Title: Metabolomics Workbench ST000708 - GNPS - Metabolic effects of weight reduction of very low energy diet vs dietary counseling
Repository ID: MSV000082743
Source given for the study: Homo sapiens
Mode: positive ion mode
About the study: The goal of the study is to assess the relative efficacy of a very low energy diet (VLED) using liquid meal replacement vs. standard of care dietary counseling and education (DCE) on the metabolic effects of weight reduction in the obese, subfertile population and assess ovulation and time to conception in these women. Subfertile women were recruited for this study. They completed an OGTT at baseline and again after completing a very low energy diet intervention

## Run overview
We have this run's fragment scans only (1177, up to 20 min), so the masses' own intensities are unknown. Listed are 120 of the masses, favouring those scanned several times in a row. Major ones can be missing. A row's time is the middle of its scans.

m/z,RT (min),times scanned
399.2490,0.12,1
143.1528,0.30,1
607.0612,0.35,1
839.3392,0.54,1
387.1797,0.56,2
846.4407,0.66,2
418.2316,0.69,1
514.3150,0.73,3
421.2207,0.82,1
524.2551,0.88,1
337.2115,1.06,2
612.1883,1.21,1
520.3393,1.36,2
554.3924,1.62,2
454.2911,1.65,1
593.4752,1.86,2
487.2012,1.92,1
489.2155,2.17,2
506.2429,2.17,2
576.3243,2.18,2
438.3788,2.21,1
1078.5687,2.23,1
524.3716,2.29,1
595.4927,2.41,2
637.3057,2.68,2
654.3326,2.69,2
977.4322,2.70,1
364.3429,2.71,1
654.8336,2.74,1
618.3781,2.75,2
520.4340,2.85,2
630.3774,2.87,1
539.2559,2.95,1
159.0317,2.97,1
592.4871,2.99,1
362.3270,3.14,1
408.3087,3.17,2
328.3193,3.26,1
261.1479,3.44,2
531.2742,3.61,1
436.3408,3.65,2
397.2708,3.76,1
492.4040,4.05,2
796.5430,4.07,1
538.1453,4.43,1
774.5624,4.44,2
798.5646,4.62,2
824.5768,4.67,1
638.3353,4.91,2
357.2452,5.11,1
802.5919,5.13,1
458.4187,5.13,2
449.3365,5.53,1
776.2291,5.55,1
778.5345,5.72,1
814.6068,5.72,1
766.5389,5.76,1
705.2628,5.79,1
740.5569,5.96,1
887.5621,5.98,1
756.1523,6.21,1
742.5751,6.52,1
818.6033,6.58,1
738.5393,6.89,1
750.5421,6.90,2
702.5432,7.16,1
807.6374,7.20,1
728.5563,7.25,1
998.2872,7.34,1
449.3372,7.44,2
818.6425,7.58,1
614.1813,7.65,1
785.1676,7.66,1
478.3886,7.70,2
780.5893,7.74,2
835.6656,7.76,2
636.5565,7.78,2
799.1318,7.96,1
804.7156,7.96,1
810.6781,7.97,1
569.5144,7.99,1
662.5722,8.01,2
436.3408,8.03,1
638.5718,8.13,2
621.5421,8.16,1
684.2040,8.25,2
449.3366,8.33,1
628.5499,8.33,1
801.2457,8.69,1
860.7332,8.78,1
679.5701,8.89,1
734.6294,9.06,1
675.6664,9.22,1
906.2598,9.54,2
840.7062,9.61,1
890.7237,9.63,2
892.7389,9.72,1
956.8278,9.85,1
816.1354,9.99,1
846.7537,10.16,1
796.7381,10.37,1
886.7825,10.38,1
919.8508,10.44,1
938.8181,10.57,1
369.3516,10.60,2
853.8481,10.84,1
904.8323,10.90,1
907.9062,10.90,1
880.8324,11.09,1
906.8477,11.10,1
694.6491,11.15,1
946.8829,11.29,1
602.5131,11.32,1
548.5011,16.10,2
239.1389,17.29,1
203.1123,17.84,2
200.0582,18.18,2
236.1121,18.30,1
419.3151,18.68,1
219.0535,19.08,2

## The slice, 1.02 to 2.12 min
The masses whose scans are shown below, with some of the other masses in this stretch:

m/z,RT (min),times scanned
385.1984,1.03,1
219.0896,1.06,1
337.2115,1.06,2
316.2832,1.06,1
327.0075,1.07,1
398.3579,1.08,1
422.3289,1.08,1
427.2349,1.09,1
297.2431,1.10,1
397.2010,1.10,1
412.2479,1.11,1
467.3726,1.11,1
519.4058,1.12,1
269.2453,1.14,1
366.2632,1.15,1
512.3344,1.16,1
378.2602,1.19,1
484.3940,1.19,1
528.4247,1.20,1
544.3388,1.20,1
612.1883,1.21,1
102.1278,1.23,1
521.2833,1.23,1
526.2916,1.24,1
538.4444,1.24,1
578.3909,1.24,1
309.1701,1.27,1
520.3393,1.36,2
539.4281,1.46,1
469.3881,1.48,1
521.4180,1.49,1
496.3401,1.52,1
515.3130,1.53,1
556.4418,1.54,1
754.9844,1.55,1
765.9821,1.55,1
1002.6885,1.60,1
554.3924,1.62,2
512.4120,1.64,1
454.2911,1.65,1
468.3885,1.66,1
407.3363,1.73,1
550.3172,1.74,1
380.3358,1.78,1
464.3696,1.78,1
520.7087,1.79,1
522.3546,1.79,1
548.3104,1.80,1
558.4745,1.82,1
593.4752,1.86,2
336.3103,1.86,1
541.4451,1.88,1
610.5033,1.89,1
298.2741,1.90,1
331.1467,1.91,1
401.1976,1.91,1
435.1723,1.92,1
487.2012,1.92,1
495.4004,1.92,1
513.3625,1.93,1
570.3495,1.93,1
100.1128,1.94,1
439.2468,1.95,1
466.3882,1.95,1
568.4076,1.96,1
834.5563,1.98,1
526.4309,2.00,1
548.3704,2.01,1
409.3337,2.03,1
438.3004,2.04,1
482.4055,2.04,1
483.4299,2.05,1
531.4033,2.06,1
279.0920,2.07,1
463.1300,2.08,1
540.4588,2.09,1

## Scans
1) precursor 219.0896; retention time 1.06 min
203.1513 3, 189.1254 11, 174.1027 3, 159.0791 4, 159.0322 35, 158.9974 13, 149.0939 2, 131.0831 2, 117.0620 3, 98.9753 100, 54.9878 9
Reads as metal adduct ion. (p = 0.71)

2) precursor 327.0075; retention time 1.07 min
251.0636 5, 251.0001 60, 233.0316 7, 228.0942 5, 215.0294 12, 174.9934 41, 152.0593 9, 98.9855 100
Best ion formula, uncertain: C9H19Cl3O4P+.

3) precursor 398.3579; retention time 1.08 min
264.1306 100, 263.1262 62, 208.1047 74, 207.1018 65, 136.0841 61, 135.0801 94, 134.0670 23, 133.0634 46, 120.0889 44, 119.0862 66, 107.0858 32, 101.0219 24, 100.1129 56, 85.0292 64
Small ions: 119.0862 C9H11+, 107.0858 C8H11+, 100.1129 C6H14N+, 85.0292 C4H5O2+. No confident formula. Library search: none.

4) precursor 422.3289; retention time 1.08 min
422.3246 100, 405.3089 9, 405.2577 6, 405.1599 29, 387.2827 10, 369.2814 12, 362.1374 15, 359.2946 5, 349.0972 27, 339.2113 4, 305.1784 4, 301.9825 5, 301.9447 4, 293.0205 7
No confident formula. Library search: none.

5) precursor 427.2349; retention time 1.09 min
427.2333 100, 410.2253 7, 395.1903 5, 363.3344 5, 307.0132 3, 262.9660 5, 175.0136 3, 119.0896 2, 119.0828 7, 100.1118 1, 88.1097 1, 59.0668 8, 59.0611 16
Small ions: 100.1118 C6H14N+, 59.0611 C2H7N2+. No confident formula. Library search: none.

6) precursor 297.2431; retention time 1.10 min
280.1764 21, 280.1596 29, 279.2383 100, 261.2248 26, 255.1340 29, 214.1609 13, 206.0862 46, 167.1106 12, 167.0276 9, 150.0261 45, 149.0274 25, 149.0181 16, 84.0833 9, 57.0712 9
Ion C18H33O3+, likely [M+H]+ of C18H32O3; structure open. Some main peaks are unassigned, so the spectrum may be mixed.

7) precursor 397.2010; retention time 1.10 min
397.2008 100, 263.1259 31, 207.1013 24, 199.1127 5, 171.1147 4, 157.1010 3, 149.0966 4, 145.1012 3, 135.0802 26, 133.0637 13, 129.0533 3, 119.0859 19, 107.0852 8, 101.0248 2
Best ion formula, uncertain: C24H29O5+. (p = 0.58).
Peak formulas, by exact mass: 397.2008: precursor; 263.1259: C15H19O4+; 207.1013: C12H15O3+; 199.1127: C14H15O+; 157.1010: C12H13+; 149.0966: C10H13O+; 145.1012: C11H13+; 135.0802: C9H11O+; 133.0637: C9H9O+; 119.0859: C9H11+; 107.0852: C8H11+
Possible structures for C24H30O6 [M+H-H2O]+ (probability): Dimethyldibenzylidene sorbitol, Cc1ccc(C2OC3COC(c4ccc(C)c(C)c4)OC3C(C(O)CO)O2)cc1C: 0.10; Cc1cc(C)cc(C2OC3COC(c4cc(C)cc(C)c4)OC3C(C(O)CO)O2)c1: 0.03; something else: 0.87

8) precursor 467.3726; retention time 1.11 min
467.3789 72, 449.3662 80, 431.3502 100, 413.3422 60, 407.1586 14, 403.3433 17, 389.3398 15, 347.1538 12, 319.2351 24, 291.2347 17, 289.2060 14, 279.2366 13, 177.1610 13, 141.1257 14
Mass differences fit 2 H2O to 431.3502, 3 H2O to 413.3422. No confident formula. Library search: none.

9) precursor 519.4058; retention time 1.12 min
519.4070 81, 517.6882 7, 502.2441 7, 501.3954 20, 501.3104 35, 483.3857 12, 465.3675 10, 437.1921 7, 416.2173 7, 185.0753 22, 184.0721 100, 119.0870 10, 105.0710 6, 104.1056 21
Mass differences fit H2O to 501.3954, 2 H2O to 483.3857. Small ions: 105.0710 C8H9+. No confident formula. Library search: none.

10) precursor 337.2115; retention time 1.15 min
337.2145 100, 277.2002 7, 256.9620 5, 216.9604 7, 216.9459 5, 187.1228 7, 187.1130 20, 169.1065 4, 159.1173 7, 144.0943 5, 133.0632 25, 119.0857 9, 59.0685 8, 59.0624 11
Small ions: 159.1173 C12H15+, 119.0857 C9H11+. No confident formula. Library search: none.

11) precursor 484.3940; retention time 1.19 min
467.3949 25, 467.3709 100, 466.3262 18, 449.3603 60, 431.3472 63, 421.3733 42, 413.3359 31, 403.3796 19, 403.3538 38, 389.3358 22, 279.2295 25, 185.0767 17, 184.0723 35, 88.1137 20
No confident formula. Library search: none.

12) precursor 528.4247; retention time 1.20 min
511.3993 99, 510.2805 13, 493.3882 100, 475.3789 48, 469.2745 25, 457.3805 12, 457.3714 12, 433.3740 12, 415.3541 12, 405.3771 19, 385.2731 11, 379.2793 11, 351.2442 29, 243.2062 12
Best ion formula, uncertain: C30H58NO6+. (p = 0.54).
Peak formulas, by exact mass: 511.3993: C30H55O6+ loss of NH3; 493.3882: C30H53O5+ loss of H2O + NH3; 475.3789: C30H51O4+ loss of 2 H2O + NH3; 415.3541: C28H47O2+

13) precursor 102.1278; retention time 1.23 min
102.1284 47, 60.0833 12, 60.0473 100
Best ion formula, uncertain: C6H16N+. May be an in-source fragment.

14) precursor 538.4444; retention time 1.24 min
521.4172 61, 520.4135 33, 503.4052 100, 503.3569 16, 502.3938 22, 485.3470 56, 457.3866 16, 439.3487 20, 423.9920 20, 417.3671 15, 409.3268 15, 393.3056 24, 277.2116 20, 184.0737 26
Mass differences fit NH3 to 521.4172, H2O + NH3 to 503.4052. No confident formula. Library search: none.

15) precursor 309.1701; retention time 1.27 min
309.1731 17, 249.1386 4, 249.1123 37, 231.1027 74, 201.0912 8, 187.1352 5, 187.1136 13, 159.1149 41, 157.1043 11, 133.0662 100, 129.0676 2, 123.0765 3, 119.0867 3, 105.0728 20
Best ion formula, uncertain: C17H25O5+. This scan alone may not settle the call.

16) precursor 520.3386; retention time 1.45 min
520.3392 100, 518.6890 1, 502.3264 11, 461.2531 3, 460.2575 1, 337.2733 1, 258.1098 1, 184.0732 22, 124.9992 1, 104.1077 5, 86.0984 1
Lipid: LPC 18:2 (C26H50NO7P, [M+H]+).
Peak formulas, by exact mass: 520.3392: precursor; 502.3264: C26H49NO6P+ loss of H2O; 184.0732: C5H15NO4P+; 124.9992: C2H6O4P+; 104.1077: C5H14NO+

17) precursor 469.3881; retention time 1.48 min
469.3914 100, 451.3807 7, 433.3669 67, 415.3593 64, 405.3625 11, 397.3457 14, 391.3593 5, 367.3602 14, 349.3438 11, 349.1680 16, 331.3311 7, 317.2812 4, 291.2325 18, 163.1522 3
Mass differences fit 2 H2O to 433.3669. Ranked ion formulas (unconfirmed): C28H53O5+, score 0.88. If right, neutral C28H52O5, [M+H]+. Assuming C28H53O5+: assigned product ions: 451.3807 C28H51O4+, 433.3669 C28H49O3+, 415.3593 C28H47O2+, 397.3457 C28H45O+, 391.3593 C26H47O2+. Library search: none.

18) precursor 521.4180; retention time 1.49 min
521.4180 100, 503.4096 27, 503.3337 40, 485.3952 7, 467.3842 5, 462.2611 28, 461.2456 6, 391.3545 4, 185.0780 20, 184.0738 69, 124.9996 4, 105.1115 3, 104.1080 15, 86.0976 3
Mass differences fit H2O to 503.4096. Small ions: 104.1080 C5H14NO+. Often a marker: 104.1080 (choline); isomers are possible. No confident formula. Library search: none.

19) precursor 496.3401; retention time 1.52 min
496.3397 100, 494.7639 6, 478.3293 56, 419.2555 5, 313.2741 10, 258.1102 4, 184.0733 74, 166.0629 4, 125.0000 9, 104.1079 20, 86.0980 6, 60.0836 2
Level 3: LPC 16:0 | C24H50NO7P | [M+H]+.
Peak formulas, by exact mass: 496.3397: precursor; 478.3293: C24H49NO6P+ loss of H2O; 419.2555: C21H40O6P+; 313.2741: C19H37O3+; 258.1102: C8H21NO6P+; 184.0733: C5H15NO4P+; 166.0629: C5H13NO3P+; 125.0000: C2H6O4P+; 104.1079: C5H14NO+

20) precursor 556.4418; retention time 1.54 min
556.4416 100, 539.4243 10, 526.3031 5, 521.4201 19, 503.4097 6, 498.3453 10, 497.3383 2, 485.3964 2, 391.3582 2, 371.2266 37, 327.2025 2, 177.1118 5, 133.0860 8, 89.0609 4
Tentatively Octaethylene glycol monododecyl ether, CCCCCCCCCCCCOCCOCCOCCOCCOCCOCCOCCOCCO or a related isomer (C28H58O9, [M+NH4]+). (p = 0.60).
Peak formulas, by exact mass: 556.4416: precursor; 391.3582: C26H47O2+; 371.2266: C16H35O9+; 327.2025: C14H31O8+; 177.1118: C8H17O4+; 133.0860: C6H13O3+

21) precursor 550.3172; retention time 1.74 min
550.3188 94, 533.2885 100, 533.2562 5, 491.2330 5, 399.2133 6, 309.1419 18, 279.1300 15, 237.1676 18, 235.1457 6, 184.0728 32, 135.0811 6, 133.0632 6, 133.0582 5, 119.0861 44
Mass differences fit NH3 to 533.2885. Small ions: 135.0811 C9H11O+, 119.0861 C9H11+. No confident formula. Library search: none.

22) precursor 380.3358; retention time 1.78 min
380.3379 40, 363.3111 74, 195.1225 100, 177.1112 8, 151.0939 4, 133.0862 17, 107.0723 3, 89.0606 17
[M+NH4]+ of C20H42O5; probably 3,6,9,12-Tetraoxatetracosan-1-ol, CCCCCCCCCCCCOCCOCCOCCOCCO or a near isomer. (p = 0.79).
Peak formulas, by exact mass: 380.3379: precursor; 363.3111: C20H43O5+ loss of NH3; 195.1225: C8H19O5+

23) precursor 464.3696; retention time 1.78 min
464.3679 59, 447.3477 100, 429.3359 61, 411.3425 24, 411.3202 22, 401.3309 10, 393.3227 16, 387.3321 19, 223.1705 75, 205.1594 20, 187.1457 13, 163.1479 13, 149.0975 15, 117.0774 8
Small ions: 163.1479 C12H19+. Ranked ion formulas (unconfirmed): C28H50NO4+, score 0.18. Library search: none.

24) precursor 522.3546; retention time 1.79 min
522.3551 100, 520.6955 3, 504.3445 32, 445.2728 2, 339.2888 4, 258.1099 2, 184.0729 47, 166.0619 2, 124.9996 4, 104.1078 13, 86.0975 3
lysophosphatidylcholine; LPC 18:1; C26H52NO7P; [M+H]+.
Peak formulas, by exact mass: 522.3551: precursor; 504.3445: C26H51NO6P+ loss of H2O; 445.2728: C23H42O6P+; 339.2888: C21H39O3+; 258.1099: C8H21NO6P+; 184.0729: C5H15NO4P+; 124.9996: C2H6O4P+; 104.1078: C5H14NO+; 86.0975: C5H12N+

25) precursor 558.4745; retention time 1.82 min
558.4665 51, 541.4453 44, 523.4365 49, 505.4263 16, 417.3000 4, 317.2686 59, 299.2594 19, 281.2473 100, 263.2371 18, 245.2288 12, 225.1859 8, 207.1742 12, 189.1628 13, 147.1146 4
Mass differences fit H2O + NH3 to 523.4365. Ranked ion formulas (unconfirmed): C32H64NO6+, score 0.87. If right, neutral C32H60O6, [M+NH4]+. Assuming C32H64NO6+: assigned ions: 541.4453 C32H61O6+, 523.4365 C32H59O5+, 505.4263 C32H57O4+, 317.2686 C18H37O4+, 299.2594 C18H35O3+, 281.2473 C18H33O2+, 263.2371 C18H31O+, 225.1859 C14H25O2+, 207.1742 C14H23O+, 189.1628 C14H21+. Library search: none.

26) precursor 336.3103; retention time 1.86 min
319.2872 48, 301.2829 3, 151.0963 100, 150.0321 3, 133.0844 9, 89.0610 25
Tentatively Triethylene Glycol Monododecyl Ether, CCCCCCCCCCCCOCCOCCOCCO or a related isomer (C18H38O4, [M+NH4]+). This scan alone may not settle the call. (p = 0.66).
Peak formulas, by exact mass: 151.0963: C6H15O4+

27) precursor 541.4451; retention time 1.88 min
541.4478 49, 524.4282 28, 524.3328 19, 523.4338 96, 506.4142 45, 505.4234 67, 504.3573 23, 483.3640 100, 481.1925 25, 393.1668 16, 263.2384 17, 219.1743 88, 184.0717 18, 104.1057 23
Best ion formula, uncertain: C32H61O6+.

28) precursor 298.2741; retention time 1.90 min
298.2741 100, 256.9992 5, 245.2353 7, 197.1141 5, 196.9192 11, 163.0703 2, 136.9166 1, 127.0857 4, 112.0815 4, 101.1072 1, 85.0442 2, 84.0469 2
Ion C18H36NO2+, likely [M+H]+ of C18H35NO2; structure open.

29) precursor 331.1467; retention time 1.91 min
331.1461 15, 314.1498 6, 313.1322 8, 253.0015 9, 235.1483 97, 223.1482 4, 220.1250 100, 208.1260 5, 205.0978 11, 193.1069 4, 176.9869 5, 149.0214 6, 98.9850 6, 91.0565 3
Ranked ion formulas (unconfirmed): C18H23N2O2S+, score 0.51. If right, neutral C18H22N2O2S, [M+H]+. Assuming C18H23N2O2S+: assigned product ions: 235.1483 C18H19+, 223.1482 C17H19+, 205.0978 C11H13N2O2+. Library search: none.

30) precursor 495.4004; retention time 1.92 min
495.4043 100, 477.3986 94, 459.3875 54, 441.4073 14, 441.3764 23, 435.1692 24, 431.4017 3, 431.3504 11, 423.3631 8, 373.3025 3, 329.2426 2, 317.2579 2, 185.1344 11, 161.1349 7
Best ion formula, uncertain: C30H55O5+. This scan alone may not settle the call.

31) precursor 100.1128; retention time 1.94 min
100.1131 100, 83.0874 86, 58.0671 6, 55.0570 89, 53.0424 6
Composition C6H14N+; not identified further.

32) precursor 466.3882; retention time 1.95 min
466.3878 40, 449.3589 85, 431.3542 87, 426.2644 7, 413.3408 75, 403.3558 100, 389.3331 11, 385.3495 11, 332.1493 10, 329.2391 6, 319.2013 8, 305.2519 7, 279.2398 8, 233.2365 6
Best ion formula, uncertain: C28H52NO4+. The call may need more than this one scan. (p = 0.57).
Peak formulas, by exact mass: 466.3878: precursor; 431.3542: C28H47O3+ loss of H2O + NH3; 413.3408: C28H45O2+ loss of 2 H2O + NH3; 403.3558: C27H47O2+ loss of CH5NO2

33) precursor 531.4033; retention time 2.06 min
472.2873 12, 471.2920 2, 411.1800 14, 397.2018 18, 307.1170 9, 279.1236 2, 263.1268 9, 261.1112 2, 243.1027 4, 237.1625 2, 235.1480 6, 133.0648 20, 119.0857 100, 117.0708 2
Small ions: 119.0857 C9H11+. Ranked ion formulas (unconfirmed): C33H55O5+, score 0.47. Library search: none.

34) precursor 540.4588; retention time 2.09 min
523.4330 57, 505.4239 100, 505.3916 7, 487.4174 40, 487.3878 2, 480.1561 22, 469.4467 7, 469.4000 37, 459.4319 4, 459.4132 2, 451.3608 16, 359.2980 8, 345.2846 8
Best ion formula, uncertain: C32H62NO5+. (p = 0.73).
Peak formulas, by exact mass: 523.4330: C32H59O5+ loss of NH3; 505.4239: C32H57O4+ loss of H2O + NH3; 487.4174: C32H55O3+ loss of 2 H2O + NH3

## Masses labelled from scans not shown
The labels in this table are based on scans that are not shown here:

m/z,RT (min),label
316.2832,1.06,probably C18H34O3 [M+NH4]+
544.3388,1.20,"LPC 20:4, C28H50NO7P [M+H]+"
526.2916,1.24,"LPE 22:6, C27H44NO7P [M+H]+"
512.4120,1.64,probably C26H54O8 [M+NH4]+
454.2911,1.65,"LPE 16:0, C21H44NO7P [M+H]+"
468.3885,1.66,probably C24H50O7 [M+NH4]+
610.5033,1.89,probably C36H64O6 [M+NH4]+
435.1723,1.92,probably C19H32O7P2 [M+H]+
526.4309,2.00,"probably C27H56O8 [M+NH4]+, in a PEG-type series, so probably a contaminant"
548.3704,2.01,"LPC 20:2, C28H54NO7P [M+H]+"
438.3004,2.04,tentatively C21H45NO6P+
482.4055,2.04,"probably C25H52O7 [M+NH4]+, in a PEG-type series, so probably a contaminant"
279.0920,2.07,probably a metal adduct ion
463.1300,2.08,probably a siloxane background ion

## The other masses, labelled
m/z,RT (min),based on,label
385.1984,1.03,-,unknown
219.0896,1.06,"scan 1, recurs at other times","probably a metal adduct ion (perhaps background, or a peak's tail)"
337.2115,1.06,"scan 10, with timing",probably [M+K]+ of the molecule that gives 316.2832 (C18H34O3)
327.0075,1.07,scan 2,tentatively C9H19Cl3O4P+
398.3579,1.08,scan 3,unknown
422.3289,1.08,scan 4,unknown
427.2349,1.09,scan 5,unknown
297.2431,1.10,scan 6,probably C18H32O3 [M+H]+ (the spectrum may be mixed)
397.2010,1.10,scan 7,tentatively C24H29O5+
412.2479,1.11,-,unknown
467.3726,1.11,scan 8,unknown
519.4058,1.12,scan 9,unknown
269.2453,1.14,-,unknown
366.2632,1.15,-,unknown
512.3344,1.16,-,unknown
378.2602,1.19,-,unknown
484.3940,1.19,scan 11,unknown
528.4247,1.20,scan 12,tentatively C30H58NO6+
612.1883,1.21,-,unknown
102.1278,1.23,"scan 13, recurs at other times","tentatively C6H16N+ (perhaps background, or a peak's tail)"
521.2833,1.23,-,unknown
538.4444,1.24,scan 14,unknown
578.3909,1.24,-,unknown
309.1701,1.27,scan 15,tentatively C17H25O5+
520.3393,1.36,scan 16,"LPC 18:2, C26H50NO7P [M+H]+"
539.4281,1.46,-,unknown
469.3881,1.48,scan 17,unknown
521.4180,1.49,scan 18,unknown
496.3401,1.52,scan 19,"LPC 16:0, C24H50NO7P [M+H]+"
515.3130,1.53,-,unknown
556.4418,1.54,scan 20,"tentatively Octaethylene glycol monododecyl ether or an isomer, C28H58O9 [M+NH4]+, usually a lab contaminant"
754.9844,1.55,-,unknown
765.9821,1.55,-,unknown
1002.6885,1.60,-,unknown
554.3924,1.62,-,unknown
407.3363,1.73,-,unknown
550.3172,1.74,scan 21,unknown
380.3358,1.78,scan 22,"likely 3,6,9,12-Tetraoxatetracosan-1-ol or an isomer, C20H42O5 [M+NH4]+, usually a lab contaminant"
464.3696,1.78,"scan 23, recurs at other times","unknown (perhaps background, or a peak's tail)"
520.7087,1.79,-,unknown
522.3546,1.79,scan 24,"LPC 18:1, C26H52NO7P [M+H]+"
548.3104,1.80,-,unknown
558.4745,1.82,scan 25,unknown
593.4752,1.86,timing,probably [M+H]+ of the molecule that gives 610.5033 (C36H64O6)
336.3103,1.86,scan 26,"tentatively Triethylene Glycol Monododecyl Ether or an isomer, C18H38O4 [M+NH4]+, usually a lab contaminant"
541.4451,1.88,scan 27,tentatively C32H61O6+
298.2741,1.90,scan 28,probably C18H35NO2 [M+H]+
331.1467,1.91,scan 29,unknown
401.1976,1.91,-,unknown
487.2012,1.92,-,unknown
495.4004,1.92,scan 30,tentatively C30H55O5+
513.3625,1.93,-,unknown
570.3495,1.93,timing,probably [M+Na]+ of the molecule that gives 548.3704 (LPC 20:2)
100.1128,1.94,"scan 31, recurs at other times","probably C6H14N+ (perhaps background, or a peak's tail)"
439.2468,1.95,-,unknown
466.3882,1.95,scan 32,tentatively C28H52NO4+
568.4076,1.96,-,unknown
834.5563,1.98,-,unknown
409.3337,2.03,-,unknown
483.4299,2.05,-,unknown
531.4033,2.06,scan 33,unknown
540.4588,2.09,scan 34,tentatively C32H62NO5+

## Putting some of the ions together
- At 1.06 min, 2 masses probably come from one molecule, C18H34O3: 316.2832 [M+NH4]+ and 337.2115 [M+K]+.
- At 1.89 min, 2 masses probably come from one molecule, C36H64O6: 610.5033 [M+NH4]+ and 593.4752 [M+H]+.
- At 2.01 min, 2 masses probably come from one molecule, LPC 20:2 (C28H54NO7P): 548.3704 [M+H]+ and 570.3495 [M+Na]+.